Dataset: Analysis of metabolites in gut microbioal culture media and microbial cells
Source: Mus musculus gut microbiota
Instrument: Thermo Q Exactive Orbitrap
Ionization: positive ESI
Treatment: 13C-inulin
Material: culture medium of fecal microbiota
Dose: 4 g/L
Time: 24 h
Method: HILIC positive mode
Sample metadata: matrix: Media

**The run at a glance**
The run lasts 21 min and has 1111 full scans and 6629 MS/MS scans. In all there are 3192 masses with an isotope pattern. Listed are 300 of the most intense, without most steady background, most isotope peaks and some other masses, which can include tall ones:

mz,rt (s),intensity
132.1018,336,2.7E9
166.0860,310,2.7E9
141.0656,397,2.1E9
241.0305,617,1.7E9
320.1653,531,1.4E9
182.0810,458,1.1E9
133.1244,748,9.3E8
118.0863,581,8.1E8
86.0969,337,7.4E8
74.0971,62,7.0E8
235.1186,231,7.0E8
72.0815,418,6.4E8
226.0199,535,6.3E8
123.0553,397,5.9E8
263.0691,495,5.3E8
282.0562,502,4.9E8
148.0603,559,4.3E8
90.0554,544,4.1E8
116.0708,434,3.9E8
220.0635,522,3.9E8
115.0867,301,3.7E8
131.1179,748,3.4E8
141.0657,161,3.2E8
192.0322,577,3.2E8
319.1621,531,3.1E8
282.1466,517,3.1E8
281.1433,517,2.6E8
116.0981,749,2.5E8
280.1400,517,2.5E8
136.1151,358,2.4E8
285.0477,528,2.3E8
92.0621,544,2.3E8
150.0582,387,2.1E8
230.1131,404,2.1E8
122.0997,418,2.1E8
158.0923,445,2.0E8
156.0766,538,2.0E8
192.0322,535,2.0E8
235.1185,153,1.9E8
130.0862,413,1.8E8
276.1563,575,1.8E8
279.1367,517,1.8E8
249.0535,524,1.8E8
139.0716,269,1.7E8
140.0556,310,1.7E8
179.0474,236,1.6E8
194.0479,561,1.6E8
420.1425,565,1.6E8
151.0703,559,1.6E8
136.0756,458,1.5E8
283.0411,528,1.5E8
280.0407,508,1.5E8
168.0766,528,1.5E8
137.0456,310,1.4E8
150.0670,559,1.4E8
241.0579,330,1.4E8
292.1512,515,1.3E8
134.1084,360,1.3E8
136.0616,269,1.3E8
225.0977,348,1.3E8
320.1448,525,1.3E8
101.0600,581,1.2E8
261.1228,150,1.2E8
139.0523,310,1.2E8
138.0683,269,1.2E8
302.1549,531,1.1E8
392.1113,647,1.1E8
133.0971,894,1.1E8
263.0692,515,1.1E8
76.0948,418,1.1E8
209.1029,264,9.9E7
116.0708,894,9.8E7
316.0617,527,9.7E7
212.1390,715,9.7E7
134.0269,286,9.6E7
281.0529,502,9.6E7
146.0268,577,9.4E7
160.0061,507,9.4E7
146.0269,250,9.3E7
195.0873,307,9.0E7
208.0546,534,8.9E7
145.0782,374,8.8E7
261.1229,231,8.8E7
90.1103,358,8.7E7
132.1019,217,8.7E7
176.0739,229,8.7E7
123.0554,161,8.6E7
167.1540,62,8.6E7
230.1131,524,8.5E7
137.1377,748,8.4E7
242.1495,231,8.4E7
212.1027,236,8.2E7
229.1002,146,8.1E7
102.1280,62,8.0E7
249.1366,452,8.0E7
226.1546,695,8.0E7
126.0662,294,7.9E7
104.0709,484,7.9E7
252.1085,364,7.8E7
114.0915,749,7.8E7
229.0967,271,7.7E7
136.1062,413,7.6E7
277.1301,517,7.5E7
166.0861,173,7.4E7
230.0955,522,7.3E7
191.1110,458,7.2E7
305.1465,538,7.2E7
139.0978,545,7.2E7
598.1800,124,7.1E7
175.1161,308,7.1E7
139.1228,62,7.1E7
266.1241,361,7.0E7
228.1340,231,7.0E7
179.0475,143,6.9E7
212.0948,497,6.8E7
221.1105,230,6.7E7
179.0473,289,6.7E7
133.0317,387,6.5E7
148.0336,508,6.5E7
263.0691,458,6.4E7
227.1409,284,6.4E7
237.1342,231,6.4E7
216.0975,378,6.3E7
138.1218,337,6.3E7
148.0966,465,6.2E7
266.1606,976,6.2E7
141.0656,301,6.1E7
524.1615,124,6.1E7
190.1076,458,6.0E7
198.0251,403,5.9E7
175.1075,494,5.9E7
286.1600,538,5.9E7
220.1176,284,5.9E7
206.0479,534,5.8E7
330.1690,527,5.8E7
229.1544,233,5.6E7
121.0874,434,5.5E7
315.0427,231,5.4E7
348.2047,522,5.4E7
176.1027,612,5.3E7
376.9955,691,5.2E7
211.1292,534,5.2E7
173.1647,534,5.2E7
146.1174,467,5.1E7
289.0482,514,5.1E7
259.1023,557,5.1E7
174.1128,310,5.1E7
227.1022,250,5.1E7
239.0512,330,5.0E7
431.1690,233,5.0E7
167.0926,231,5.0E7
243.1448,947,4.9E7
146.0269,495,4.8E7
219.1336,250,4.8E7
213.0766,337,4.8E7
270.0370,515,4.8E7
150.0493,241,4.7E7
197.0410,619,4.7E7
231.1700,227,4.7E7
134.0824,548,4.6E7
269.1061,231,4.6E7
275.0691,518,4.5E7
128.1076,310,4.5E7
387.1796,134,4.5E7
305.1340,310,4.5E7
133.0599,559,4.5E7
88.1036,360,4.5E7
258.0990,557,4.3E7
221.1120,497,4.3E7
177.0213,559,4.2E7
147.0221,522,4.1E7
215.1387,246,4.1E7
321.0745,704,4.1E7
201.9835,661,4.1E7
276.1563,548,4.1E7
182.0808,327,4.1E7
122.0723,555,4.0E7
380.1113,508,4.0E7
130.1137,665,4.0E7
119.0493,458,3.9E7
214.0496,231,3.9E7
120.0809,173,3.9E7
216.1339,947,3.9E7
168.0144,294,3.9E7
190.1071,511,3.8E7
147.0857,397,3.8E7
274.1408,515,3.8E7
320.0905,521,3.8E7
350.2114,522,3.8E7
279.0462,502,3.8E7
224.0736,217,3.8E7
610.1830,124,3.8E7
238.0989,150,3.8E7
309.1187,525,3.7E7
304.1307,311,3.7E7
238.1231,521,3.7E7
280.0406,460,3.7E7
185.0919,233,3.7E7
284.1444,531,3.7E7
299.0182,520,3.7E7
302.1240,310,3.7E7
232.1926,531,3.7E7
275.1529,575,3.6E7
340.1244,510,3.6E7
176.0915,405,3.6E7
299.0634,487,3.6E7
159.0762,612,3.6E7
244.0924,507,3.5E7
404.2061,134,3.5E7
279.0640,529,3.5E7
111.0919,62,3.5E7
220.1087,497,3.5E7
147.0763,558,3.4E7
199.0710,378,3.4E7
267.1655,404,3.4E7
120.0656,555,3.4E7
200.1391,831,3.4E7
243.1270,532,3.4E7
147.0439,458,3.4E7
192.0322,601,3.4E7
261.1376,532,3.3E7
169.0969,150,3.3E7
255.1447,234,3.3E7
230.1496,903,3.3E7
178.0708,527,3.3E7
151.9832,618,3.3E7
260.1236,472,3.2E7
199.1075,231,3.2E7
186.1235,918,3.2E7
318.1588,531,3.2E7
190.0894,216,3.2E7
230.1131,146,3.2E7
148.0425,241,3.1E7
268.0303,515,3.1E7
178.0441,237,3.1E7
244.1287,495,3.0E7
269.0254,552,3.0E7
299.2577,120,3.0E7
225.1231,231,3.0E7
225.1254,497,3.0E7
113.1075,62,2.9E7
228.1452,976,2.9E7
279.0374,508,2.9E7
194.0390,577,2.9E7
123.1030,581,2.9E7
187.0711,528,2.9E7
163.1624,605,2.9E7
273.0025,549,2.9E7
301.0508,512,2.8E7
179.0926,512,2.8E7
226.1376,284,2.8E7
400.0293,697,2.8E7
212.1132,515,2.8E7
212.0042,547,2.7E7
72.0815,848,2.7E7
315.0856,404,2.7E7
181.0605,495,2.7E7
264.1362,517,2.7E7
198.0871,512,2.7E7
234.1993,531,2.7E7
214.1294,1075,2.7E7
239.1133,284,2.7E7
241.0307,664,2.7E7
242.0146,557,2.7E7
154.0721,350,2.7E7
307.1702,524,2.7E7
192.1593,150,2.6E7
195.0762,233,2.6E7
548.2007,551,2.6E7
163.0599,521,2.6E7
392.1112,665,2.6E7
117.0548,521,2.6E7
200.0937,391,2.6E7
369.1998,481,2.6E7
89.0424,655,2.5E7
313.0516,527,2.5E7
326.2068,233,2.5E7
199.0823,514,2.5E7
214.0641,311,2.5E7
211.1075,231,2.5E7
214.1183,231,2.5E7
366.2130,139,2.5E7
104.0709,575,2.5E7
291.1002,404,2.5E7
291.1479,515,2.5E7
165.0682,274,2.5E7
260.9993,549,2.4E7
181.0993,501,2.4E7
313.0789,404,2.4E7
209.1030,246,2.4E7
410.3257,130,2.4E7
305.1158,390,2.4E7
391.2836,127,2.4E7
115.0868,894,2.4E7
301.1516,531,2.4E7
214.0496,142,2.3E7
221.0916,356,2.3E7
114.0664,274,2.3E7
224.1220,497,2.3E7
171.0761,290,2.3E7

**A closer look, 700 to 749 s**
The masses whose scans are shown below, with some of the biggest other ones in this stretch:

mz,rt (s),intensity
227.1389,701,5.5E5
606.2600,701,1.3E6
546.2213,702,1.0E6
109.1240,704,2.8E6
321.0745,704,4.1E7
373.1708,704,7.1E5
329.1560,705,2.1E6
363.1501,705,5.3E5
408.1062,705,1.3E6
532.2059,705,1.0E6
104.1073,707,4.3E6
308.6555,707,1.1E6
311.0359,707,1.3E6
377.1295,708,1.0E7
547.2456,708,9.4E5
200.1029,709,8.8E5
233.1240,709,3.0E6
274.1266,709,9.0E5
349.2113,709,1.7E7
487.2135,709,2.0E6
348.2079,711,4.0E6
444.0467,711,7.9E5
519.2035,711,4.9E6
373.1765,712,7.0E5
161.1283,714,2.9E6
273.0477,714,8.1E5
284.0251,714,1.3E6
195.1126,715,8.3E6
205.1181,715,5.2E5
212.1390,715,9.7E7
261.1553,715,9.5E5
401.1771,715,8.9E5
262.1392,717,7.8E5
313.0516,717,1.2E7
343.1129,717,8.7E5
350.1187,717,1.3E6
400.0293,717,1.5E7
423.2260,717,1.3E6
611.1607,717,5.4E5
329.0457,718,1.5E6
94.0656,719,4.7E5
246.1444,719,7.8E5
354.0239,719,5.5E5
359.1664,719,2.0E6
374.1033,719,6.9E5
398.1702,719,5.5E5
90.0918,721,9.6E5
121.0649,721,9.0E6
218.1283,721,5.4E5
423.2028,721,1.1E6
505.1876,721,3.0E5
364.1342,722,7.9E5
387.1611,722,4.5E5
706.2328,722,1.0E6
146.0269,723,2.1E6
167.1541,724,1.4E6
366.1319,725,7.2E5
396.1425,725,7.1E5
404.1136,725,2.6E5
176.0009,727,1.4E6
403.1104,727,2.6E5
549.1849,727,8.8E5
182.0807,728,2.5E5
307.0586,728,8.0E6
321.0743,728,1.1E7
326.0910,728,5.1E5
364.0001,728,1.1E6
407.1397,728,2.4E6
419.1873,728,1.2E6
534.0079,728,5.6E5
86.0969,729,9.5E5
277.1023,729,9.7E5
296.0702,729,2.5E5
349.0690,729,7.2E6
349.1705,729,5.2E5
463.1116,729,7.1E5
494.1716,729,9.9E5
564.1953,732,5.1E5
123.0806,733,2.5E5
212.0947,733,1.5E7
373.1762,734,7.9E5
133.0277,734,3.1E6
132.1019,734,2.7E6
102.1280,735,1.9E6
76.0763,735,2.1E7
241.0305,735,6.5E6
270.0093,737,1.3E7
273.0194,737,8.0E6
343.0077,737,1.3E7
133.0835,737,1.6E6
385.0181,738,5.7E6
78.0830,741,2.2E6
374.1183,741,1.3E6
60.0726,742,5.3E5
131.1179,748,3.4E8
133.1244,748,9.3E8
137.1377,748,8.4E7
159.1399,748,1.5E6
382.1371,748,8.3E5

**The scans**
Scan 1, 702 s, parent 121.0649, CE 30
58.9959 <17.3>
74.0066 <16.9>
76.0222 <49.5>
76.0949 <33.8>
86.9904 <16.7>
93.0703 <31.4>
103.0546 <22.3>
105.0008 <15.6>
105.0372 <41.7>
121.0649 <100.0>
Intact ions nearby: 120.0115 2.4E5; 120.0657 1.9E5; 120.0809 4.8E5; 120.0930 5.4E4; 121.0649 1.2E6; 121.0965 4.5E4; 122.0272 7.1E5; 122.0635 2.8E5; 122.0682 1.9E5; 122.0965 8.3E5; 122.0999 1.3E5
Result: Composition C8H9O+; not identified further. Some main peaks are unassigned, so the spectrum may be mixed.

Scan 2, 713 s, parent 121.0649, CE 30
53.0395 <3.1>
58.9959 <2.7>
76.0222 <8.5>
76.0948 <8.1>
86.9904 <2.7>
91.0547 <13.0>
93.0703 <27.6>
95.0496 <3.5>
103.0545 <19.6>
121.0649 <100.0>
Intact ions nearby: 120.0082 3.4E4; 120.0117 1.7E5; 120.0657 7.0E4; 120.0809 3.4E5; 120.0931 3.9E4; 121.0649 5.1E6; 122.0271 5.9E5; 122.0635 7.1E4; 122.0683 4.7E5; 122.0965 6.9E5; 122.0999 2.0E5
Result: Composition C8H9O+; not identified further. (p = 1.00).
Fragment ions:
53.0395: C4H5+ (loss of C4H4O)
91.0547: C7H7+ (loss of CH2O)
93.0703: C7H9+ (loss of CO)
95.0496: C6H7O+ (loss of C2H2)
103.0545: C8H7+ (loss of H2O)
121.0649: precursor

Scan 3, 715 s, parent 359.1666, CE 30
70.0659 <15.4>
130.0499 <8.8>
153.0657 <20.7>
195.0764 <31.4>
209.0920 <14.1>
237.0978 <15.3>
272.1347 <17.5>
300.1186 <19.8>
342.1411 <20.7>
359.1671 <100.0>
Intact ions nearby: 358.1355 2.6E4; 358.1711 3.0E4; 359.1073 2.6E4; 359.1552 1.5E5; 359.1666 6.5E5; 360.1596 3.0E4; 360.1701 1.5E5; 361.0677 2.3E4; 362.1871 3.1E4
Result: Likely formula C13H22N6O6 ([M+H]+, ion C13H23N6O6+). (p = 0.93).
Fragment ions:
70.0659: C4H8N+
130.0499: C5H8NO3+
153.0657: C7H9N2O2+
195.0764: C9H11N2O3+
209.0920: C10H13N2O3+
237.0978: C10H13N4O3+
272.1347: C10H18N5O4+ (loss of C3H5NO2)
300.1186: C12H18N3O6+ (loss of CH5N3)
342.1411: C13H20N5O6+ (loss of NH3)
359.1671: precursor
Possible structures for C13H22N6O6 [M+H]+ (probability):
0.12 NC(N)=NCCCC1NC(=O)C(CC(=O)NC(CO)C(=O)O)NC1=O (in silico)
0.88 other

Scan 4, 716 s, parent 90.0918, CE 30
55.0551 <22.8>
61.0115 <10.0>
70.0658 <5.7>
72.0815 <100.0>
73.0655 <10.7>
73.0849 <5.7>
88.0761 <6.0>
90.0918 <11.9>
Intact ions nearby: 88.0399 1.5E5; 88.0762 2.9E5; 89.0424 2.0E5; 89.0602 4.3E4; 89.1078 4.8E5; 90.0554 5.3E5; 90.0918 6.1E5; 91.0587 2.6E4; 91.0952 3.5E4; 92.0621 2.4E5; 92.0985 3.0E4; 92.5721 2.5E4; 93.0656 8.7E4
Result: Neutral losses: NH3 to 73.0655, H2O to 72.0815, H2O + NH3 to 55.0551. Low-mass fragments fit 88.0761 C4H10NO+, 73.0655 C4H9O+, 72.0815 C4H10N+.

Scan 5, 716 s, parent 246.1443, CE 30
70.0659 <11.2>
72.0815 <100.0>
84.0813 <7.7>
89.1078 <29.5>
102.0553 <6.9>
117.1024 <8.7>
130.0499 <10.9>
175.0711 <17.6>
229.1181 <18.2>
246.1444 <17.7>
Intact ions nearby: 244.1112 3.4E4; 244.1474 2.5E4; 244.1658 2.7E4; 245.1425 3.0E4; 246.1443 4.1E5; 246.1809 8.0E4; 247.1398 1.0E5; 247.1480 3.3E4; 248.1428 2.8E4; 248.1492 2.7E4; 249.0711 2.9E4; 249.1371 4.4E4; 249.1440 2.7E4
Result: Likely formula C10H19N3O4 ([M+H]+, ion C10H20N3O4+). (p = 0.96).
Fragment ions:
70.0659: C4H8N+
72.0815: C4H10N+
84.0813: C5H10N+
89.1078: C4H13N2+
102.0553: C4H8NO2+
117.1024: C5H13N2O+
130.0499: C5H8NO3+
175.0711: C6H11N2O4+ (loss of C4H9N)
229.1181: C10H17N2O4+ (loss of NH3)
246.1444: precursor

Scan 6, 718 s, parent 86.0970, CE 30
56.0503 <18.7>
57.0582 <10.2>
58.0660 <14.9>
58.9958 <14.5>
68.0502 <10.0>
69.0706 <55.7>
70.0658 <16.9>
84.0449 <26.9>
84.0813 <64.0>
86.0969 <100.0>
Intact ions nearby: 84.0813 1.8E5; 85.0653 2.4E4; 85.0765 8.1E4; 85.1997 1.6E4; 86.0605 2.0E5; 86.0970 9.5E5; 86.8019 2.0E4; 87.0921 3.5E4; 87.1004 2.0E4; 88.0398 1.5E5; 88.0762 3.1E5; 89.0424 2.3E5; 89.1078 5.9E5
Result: Likely formula C5H11N ([M+H]+, ion C5H12N+).

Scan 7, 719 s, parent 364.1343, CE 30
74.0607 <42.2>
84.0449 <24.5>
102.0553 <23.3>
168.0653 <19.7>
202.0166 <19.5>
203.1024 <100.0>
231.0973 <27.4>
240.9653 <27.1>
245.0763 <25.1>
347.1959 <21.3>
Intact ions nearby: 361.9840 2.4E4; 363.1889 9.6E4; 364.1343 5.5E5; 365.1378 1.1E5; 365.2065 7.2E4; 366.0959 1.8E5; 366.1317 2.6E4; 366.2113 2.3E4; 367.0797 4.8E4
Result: Ion formula probably C13H22N3O9+. (p = 0.63).
Fragment ions:
74.0607: C3H8NO+
84.0449: C4H6NO+
102.0553: C4H8NO2+
168.0653: C8H10NO3+
203.1024: C8H15N2O4+
231.0973: C9H15N2O5+
245.0763: C9H13N2O6+
Possible structures for C13H21N3O9 [M+H]+ (probability):
0.15 Thr-Glu-Asp, CC(O)C(N)C(=O)NC(CCC(=O)O)C(=O)NC(CC(=O)O)C(=O)O
0.04 Glu-Thr-Asp, CC(O)C(NC(=O)C(N)CCC(=O)O)C(=O)NC(CC(=O)O)C(=O)O
0.81 other

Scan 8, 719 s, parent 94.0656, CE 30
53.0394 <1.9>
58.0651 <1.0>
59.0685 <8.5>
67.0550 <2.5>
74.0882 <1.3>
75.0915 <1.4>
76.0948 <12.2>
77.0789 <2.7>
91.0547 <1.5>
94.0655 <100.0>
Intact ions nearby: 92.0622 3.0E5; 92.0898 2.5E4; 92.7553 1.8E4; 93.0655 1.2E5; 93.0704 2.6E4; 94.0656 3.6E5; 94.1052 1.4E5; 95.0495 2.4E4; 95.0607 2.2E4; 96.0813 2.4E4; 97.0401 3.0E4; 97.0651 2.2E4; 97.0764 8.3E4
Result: Neutral losses: HCN to 67.0550.

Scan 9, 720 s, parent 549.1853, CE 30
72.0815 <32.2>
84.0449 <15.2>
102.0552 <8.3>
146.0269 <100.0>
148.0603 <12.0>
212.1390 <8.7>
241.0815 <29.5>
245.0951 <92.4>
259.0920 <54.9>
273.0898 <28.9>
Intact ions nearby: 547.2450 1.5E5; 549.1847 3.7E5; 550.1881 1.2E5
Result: Low-mass fragments fit 102.0552 C4H8NO2+, 84.0449 C4H6NO+, 72.0815 C4H10N+. Possible markers: 84.0449 (glutamate or glutamine fragment).

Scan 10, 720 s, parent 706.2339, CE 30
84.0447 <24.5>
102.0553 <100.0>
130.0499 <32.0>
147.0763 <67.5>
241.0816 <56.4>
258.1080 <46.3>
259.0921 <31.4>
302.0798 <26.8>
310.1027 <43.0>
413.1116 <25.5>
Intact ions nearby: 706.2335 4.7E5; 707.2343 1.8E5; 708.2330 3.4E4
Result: Low-mass fragments fit 147.0763 C5H11N2O3+, 130.0499 C5H8NO3+, 102.0553 C4H8NO2+, 84.0447 C4H6NO+. Possible markers: 84.0447 (glutamate or glutamine fragment).

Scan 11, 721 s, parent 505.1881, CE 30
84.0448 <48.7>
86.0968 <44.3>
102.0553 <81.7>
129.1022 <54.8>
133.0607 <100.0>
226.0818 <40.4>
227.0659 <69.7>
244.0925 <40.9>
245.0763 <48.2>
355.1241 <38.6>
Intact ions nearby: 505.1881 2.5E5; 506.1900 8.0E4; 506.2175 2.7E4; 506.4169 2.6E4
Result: Ion formula probably C18H29N6O11+. (p = 0.63).
Fragment ions:
84.0448: C4H6NO+
86.0968: C5H12N+
102.0553: C4H8NO2+
129.1022: C6H13N2O+
133.0607: C4H9N2O3+
226.0818: C9H12N3O4+
227.0659: C9H11N2O5+
244.0925: C9H14N3O5+
245.0763: C9H13N2O6+

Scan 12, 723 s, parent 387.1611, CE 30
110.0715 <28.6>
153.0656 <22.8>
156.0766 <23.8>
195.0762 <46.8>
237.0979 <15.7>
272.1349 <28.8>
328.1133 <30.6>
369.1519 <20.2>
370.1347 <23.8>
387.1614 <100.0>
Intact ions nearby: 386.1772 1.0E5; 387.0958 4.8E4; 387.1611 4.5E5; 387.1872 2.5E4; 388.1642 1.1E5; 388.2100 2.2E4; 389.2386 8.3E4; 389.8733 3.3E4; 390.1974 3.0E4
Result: Neutral losses: NH3 to 370.1347, H2O to 369.1519. Low-mass fragments fit 156.0766 C6H10N3O2+, 110.0715 C5H8N3+. Possible markers: 110.0715 (histidine immonium). Formula candidates: C14H23N6O7+ 0.28.

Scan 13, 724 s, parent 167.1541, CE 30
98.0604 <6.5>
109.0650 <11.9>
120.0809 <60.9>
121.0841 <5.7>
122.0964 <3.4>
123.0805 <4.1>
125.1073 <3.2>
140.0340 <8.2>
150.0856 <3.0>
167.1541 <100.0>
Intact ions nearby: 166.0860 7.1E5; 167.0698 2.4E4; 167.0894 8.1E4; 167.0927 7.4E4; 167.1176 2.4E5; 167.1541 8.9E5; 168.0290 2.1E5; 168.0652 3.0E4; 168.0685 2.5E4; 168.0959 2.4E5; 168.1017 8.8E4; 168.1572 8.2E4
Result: Ion formula probably C10H19N2+. This spectrum alone may not be enough to confirm it.

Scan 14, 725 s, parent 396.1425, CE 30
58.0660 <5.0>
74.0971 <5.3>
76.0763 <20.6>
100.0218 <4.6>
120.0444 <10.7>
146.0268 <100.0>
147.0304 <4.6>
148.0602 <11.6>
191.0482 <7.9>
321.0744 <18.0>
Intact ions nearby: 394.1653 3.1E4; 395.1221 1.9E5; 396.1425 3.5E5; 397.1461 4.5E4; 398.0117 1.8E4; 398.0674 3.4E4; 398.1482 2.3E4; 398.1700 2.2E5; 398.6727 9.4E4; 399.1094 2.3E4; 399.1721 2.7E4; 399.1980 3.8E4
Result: Formula candidates: C14H26N3O8S+ 0.66. Top candidate: [M+H]+ of C14H25N3O8S. If C14H26N3O8S+: peaks explained: 321.0744 C11H17N2O7S+, 191.0482 C6H11N2O3S+, 148.0602 C5H10NO4+, 146.0268 C5H8NO2S+, 120.0444 C7H6NO+, 100.0218 C4H6NS+, 76.0763 C3H10NO+, 74.0971 C4H12N+, 58.0660 C3H8N+.

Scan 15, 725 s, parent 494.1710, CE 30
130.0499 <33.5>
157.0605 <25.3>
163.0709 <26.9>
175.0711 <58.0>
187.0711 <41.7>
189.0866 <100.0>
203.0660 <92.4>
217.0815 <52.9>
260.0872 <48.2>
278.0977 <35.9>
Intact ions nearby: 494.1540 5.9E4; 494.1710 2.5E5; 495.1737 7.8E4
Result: Low-mass fragments fit 157.0605 C6H9N2O3+, 130.0499 C5H8NO3+.

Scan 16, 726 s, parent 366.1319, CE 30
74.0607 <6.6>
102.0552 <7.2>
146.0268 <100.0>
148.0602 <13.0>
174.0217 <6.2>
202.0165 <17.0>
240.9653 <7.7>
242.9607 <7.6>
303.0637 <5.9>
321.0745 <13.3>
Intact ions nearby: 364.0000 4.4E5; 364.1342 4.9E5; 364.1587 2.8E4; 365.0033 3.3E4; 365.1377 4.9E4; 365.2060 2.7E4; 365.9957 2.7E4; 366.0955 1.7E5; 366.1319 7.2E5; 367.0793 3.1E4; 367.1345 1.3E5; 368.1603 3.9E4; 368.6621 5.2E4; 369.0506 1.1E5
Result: Neutral losses: C2H7N to 321.0745. Low-mass fragments fit 102.0552 C4H8NO2+, 74.0607 C3H8NO+. Formula candidates: C13H24N3O7S+ 0.11.

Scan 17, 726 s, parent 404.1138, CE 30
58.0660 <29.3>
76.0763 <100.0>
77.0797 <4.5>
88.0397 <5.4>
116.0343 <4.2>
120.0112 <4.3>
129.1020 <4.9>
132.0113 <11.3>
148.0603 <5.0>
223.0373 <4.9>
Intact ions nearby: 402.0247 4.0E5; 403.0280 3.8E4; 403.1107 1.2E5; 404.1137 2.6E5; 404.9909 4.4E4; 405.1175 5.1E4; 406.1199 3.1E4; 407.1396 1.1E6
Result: Low-mass fragments fit 88.0397 C3H6NO2+, 76.0763 C3H10NO+.

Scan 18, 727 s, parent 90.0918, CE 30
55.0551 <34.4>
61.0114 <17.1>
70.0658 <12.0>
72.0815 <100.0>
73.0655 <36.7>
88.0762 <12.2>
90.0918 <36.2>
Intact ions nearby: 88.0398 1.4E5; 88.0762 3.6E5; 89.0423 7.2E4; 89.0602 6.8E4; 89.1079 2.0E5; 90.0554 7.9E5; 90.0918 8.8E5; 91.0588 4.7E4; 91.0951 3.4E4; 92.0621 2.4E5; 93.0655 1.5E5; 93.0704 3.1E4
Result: Neutral losses: NH3 to 73.0655, H2O to 72.0815, H2O + NH3 to 55.0551. Low-mass fragments fit 88.0762 C4H10NO+, 73.0655 C4H9O+, 72.0815 C4H10N+.

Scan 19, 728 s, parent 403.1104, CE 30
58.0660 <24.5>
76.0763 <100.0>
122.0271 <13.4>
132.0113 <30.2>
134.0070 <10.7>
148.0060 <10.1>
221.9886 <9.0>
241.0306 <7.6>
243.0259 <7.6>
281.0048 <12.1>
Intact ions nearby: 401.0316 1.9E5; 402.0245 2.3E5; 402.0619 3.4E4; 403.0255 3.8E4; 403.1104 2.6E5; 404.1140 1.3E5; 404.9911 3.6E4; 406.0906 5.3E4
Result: Low-mass fragments fit 76.0763 C3H10NO+.

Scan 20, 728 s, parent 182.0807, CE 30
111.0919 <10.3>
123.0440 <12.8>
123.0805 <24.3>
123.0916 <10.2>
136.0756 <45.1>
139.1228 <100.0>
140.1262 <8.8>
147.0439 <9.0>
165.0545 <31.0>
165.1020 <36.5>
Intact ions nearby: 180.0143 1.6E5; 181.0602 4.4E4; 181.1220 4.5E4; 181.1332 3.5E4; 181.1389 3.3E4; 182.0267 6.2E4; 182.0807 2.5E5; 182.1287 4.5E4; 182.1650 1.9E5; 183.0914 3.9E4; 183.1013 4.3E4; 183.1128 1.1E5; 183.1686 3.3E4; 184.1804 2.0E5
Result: Composition C9H12NO3+; not identified further. The spectrum may be mixed.

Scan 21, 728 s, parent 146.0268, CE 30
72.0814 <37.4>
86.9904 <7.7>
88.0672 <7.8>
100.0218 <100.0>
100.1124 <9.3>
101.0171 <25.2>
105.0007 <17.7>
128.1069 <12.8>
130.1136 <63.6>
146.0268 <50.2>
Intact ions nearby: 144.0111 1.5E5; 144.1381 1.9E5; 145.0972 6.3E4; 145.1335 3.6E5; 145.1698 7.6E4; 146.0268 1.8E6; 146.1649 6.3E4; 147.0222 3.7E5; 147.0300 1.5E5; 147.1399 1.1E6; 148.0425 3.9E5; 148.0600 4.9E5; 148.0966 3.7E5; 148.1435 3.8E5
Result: Likely formula C5H7NO2S ([M+H]+, ion C5H8NO2S+).

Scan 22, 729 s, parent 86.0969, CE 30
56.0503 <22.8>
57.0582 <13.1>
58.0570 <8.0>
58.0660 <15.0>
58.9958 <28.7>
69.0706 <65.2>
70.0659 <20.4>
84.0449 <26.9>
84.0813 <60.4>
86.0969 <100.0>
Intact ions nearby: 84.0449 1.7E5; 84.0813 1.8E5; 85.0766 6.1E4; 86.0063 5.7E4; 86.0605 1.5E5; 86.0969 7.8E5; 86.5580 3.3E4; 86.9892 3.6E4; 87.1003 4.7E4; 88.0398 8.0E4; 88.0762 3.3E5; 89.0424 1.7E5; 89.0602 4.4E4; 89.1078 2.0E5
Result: Likely formula C5H11N ([M+H]+, ion C5H12N+).

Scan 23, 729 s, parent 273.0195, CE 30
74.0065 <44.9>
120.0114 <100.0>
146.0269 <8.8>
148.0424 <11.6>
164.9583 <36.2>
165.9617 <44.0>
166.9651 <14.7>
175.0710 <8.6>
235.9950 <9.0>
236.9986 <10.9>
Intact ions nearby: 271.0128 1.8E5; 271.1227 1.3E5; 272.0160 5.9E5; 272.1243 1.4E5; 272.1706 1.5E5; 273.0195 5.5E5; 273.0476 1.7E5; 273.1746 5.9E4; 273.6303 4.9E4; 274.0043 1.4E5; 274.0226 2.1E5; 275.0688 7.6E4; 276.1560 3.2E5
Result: Neutral losses: 2 H2O to 236.9986.

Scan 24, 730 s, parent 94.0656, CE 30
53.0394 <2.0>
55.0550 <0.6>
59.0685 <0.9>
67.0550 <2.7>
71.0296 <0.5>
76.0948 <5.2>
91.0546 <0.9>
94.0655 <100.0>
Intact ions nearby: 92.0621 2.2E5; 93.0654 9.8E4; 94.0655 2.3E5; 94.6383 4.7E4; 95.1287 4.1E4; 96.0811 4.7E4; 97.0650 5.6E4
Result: Neutral losses: HCN to 67.0550.

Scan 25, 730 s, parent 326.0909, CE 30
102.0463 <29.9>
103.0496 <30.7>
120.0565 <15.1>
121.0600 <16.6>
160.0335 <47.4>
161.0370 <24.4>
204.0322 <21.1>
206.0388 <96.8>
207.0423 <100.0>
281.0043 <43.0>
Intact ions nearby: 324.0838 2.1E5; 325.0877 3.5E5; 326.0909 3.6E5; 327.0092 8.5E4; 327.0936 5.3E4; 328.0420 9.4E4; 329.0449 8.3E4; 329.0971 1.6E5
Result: Unknown.

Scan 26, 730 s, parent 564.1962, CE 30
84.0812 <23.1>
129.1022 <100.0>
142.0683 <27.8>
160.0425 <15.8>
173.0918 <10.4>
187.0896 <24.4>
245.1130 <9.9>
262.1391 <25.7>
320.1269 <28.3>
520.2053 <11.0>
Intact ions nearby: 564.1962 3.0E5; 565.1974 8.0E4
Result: Low-mass fragments fit 173.0918 C7H13N2O3+, 129.1022 C6H13N2O+, 84.0812 C5H10N+. Possible markers: 84.0812 (lysine or pipecolate immonium).

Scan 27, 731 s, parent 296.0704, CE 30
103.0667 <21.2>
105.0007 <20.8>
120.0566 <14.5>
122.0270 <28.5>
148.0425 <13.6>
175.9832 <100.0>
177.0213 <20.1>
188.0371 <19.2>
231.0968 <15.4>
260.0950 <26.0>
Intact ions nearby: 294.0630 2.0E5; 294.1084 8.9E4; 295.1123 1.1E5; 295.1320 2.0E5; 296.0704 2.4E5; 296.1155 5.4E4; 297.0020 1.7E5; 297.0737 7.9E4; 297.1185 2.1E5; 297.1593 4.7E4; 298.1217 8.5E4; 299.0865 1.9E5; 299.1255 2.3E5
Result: Neutral losses: HCl to 260.0950.

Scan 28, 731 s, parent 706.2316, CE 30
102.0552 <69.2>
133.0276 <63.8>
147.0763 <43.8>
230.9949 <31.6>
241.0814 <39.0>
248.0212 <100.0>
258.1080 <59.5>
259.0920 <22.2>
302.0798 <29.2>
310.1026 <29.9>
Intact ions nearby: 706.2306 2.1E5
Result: Low-mass fragments fit 147.0763 C5H11N2O3+, 102.0552 C4H8NO2+.

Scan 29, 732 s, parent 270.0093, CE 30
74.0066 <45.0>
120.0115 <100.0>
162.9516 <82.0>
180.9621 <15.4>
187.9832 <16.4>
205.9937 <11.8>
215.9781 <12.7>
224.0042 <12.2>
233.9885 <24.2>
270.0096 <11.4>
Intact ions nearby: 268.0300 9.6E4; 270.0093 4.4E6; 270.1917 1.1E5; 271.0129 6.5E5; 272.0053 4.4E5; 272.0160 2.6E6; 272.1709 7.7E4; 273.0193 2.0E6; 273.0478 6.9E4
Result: Neutral losses: 2 H2O to 233.9885, CH2O2 to 224.0042, 3 H2O to 215.9781, CH2O2 + H2O to 205.9937. Formula candidates: C7H12NO6S2+ 0.42; C9H9N3O3PS+ 0.09.

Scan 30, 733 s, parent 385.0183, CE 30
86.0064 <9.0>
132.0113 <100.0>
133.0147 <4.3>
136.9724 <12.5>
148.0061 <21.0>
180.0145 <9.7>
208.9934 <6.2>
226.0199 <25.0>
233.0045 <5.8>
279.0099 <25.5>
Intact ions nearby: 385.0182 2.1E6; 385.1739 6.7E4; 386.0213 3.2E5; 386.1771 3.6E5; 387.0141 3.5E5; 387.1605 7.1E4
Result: Ion formula probably C11H17N2O7S3+. (p = 0.53).
Fragment ions:
86.0064: C3H4NS+
132.0113: C4H6NO2S+
148.0061: C4H6NO3S+
208.9934: C6H9O4S2+
226.0199: C6H12NO4S2+
233.0045: C7H9N2O3S2+
279.0099: C8H11N2O5S2+

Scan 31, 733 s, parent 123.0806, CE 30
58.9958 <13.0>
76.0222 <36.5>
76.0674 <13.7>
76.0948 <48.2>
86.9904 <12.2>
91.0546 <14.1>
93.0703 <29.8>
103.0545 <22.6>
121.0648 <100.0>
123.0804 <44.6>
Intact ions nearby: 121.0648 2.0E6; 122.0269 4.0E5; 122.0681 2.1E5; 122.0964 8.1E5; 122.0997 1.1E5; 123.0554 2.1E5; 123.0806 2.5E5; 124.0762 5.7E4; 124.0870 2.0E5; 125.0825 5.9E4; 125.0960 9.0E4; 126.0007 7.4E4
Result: Likely formula C8H10O ([M+H]+, ion C8H11O+).

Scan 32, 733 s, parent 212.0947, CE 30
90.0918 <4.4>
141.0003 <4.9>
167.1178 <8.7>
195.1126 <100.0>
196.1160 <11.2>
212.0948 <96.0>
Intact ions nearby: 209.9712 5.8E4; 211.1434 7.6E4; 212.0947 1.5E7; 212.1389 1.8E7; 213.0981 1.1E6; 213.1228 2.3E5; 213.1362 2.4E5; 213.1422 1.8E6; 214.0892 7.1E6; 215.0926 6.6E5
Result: Ion formula probably C7H18NO4S+. The spectrum may be mixed.

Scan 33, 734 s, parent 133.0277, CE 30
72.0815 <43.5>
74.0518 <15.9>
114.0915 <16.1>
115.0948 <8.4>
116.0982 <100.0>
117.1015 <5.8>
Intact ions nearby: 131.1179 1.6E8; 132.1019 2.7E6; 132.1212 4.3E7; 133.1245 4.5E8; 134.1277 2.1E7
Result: No confident match or formula. The spectrum may be mixed.

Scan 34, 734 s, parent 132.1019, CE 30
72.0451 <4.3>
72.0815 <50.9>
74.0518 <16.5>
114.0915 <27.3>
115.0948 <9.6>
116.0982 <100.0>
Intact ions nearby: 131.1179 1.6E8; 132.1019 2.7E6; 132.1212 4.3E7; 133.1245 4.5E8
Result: Likely formula C6H13NO2 ([M+H]+, ion C6H14NO2+). Some main peaks are unassigned, so the spectrum may be mixed. The spectrum may be mixed.

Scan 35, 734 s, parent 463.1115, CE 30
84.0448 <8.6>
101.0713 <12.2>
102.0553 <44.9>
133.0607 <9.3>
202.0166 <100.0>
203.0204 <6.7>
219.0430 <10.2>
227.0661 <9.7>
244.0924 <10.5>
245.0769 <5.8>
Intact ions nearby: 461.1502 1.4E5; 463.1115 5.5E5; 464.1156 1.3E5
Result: Low-mass fragments fit 102.0553 C4H8NO2+, 101.0713 C4H9N2O+, 84.0448 C4H6NO+.

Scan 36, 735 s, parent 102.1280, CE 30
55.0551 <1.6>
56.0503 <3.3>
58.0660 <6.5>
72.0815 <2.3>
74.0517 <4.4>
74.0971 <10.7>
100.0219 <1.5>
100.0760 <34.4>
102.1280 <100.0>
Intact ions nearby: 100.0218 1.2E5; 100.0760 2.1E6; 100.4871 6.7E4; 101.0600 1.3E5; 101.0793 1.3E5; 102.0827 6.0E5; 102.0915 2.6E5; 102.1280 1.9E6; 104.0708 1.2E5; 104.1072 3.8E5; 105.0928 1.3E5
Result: Ion formula probably C6H16N+. This spectrum alone may not be enough to confirm it.

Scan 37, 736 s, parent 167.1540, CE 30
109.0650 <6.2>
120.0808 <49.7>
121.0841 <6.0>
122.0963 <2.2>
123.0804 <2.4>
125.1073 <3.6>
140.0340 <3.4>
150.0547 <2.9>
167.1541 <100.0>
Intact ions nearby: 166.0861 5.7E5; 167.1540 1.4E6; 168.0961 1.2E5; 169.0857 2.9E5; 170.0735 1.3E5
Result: Composition C10H19N2+; not identified further. Another ion of the same compound would help confirm this.

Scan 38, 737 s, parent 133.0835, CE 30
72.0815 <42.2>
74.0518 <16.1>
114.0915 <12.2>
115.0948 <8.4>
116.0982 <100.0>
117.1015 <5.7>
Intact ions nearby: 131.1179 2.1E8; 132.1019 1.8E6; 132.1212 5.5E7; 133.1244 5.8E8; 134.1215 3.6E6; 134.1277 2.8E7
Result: No confident match or formula. The spectrum may be mixed.

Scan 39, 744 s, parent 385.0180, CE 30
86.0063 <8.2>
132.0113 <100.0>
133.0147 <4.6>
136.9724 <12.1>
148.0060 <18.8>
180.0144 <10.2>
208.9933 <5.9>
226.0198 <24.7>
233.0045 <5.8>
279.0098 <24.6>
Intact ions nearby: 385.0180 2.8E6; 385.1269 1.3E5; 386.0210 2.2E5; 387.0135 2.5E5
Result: Ion formula probably C11H17N2O7S3+. (p = 0.53).
Fragment ions:
86.0063: C3H4NS+
132.0113: C4H6NO2S+
148.0060: C4H6NO3S+
208.9933: C6H9O4S2+
226.0198: C6H12NO4S2+
233.0045: C7H9N2O3S2+
279.0098: C8H11N2O5S2+

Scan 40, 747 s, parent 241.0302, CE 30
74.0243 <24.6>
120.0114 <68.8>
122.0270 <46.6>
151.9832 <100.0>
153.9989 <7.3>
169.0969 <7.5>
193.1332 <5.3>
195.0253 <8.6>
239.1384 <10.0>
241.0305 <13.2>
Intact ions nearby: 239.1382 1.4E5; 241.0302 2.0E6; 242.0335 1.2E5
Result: Level 2: Cystine | C6H12N2O4S2 | [M+H]+ | NC(CSSCC(N)C(=O)O)C(=O)O Stereochemistry is not determined.
Fragment ions:
74.0243: C2H4NO2+
120.0114: C3H6NO2S+
122.0270: C3H8NO2S+
151.9832: C3H6NO2S2+ (loss of C3H7NO2)
153.9989: C3H8NO2S2+ (loss of C3H5NO2)
195.0253: C5H11N2O2S2+ (loss of CH2O2)
241.0305: precursor

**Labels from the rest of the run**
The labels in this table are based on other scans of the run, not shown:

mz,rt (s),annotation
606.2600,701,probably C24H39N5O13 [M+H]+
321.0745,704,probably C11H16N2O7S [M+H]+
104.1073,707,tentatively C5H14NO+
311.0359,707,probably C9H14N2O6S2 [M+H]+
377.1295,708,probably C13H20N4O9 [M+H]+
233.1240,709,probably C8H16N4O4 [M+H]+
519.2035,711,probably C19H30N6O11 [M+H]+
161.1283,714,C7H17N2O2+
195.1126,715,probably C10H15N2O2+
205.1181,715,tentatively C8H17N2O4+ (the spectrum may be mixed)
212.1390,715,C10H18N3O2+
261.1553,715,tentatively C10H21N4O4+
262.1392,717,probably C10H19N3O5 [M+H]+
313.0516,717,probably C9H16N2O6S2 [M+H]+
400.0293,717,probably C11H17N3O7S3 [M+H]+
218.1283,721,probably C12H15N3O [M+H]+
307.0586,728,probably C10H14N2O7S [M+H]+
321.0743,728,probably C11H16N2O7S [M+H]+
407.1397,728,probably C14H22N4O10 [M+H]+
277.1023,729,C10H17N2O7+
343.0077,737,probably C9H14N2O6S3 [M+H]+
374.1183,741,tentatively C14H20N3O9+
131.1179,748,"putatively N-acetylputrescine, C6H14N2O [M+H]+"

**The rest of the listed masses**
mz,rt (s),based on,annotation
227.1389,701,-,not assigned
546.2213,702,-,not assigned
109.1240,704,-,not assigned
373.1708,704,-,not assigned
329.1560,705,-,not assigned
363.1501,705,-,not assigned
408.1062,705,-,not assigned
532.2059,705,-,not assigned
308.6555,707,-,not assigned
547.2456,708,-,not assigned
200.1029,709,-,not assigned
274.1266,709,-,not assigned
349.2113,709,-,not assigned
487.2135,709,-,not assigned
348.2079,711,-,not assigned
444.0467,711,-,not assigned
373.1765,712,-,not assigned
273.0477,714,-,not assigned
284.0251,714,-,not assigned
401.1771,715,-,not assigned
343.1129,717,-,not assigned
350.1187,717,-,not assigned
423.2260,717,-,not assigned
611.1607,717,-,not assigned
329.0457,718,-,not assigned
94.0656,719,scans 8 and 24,not assigned
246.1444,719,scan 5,probably C10H19N3O4 [M+H]+
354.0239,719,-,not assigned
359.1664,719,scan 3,probably C13H22N6O6 [M+H]+
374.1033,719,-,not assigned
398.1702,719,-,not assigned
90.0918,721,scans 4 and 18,not assigned
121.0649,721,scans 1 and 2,probably C8H9O+ (the spectrum may be mixed)
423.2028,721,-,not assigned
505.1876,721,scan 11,tentatively C18H29N6O11+
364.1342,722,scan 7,tentatively C13H22N3O9+
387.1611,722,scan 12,not assigned
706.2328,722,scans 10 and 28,not assigned
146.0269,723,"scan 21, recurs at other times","probably C5H7NO2S [M+H]+ (perhaps background, or a peak's tail)"
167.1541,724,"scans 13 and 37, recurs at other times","tentatively C10H19N2+ (perhaps background, or a peak's tail)"
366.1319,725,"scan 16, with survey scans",probably an isotope peak of 364.1342
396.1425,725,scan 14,not assigned
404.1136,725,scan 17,not assigned
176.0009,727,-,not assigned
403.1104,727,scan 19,not assigned
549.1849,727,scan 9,not assigned
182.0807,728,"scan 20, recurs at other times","probably C9H12NO3+ (the spectrum may be mixed) (perhaps background, or a peak's tail)"
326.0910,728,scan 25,not assigned
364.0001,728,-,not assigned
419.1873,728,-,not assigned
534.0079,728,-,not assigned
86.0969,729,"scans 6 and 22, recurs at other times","probably C5H11N [M+H]+ (perhaps background, or a peak's tail)"
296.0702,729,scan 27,not assigned
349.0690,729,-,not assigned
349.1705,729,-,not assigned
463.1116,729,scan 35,not assigned
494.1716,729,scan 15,not assigned
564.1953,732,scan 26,not assigned
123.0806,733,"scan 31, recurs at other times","probably C8H10O [M+H]+ (perhaps background, or a peak's tail)"
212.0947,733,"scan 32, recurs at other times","tentatively C7H18NO4S+ (the spectrum may be mixed) (perhaps background, or a peak's tail)"
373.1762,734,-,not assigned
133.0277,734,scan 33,not assigned
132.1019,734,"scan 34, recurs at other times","probably C6H13NO2 [M+H]+ (the spectrum may be mixed) (perhaps background, or a peak's tail)"
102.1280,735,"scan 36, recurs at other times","tentatively C6H16N+ (perhaps background, or a peak's tail)"
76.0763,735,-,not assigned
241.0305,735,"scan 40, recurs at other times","putatively Cystine, C6H12N2O4S2 [M+H]+ (perhaps background, or a peak's tail)"
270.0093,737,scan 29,not assigned
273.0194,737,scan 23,not assigned
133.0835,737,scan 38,not assigned
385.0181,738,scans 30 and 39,tentatively C11H17N2O7S3+
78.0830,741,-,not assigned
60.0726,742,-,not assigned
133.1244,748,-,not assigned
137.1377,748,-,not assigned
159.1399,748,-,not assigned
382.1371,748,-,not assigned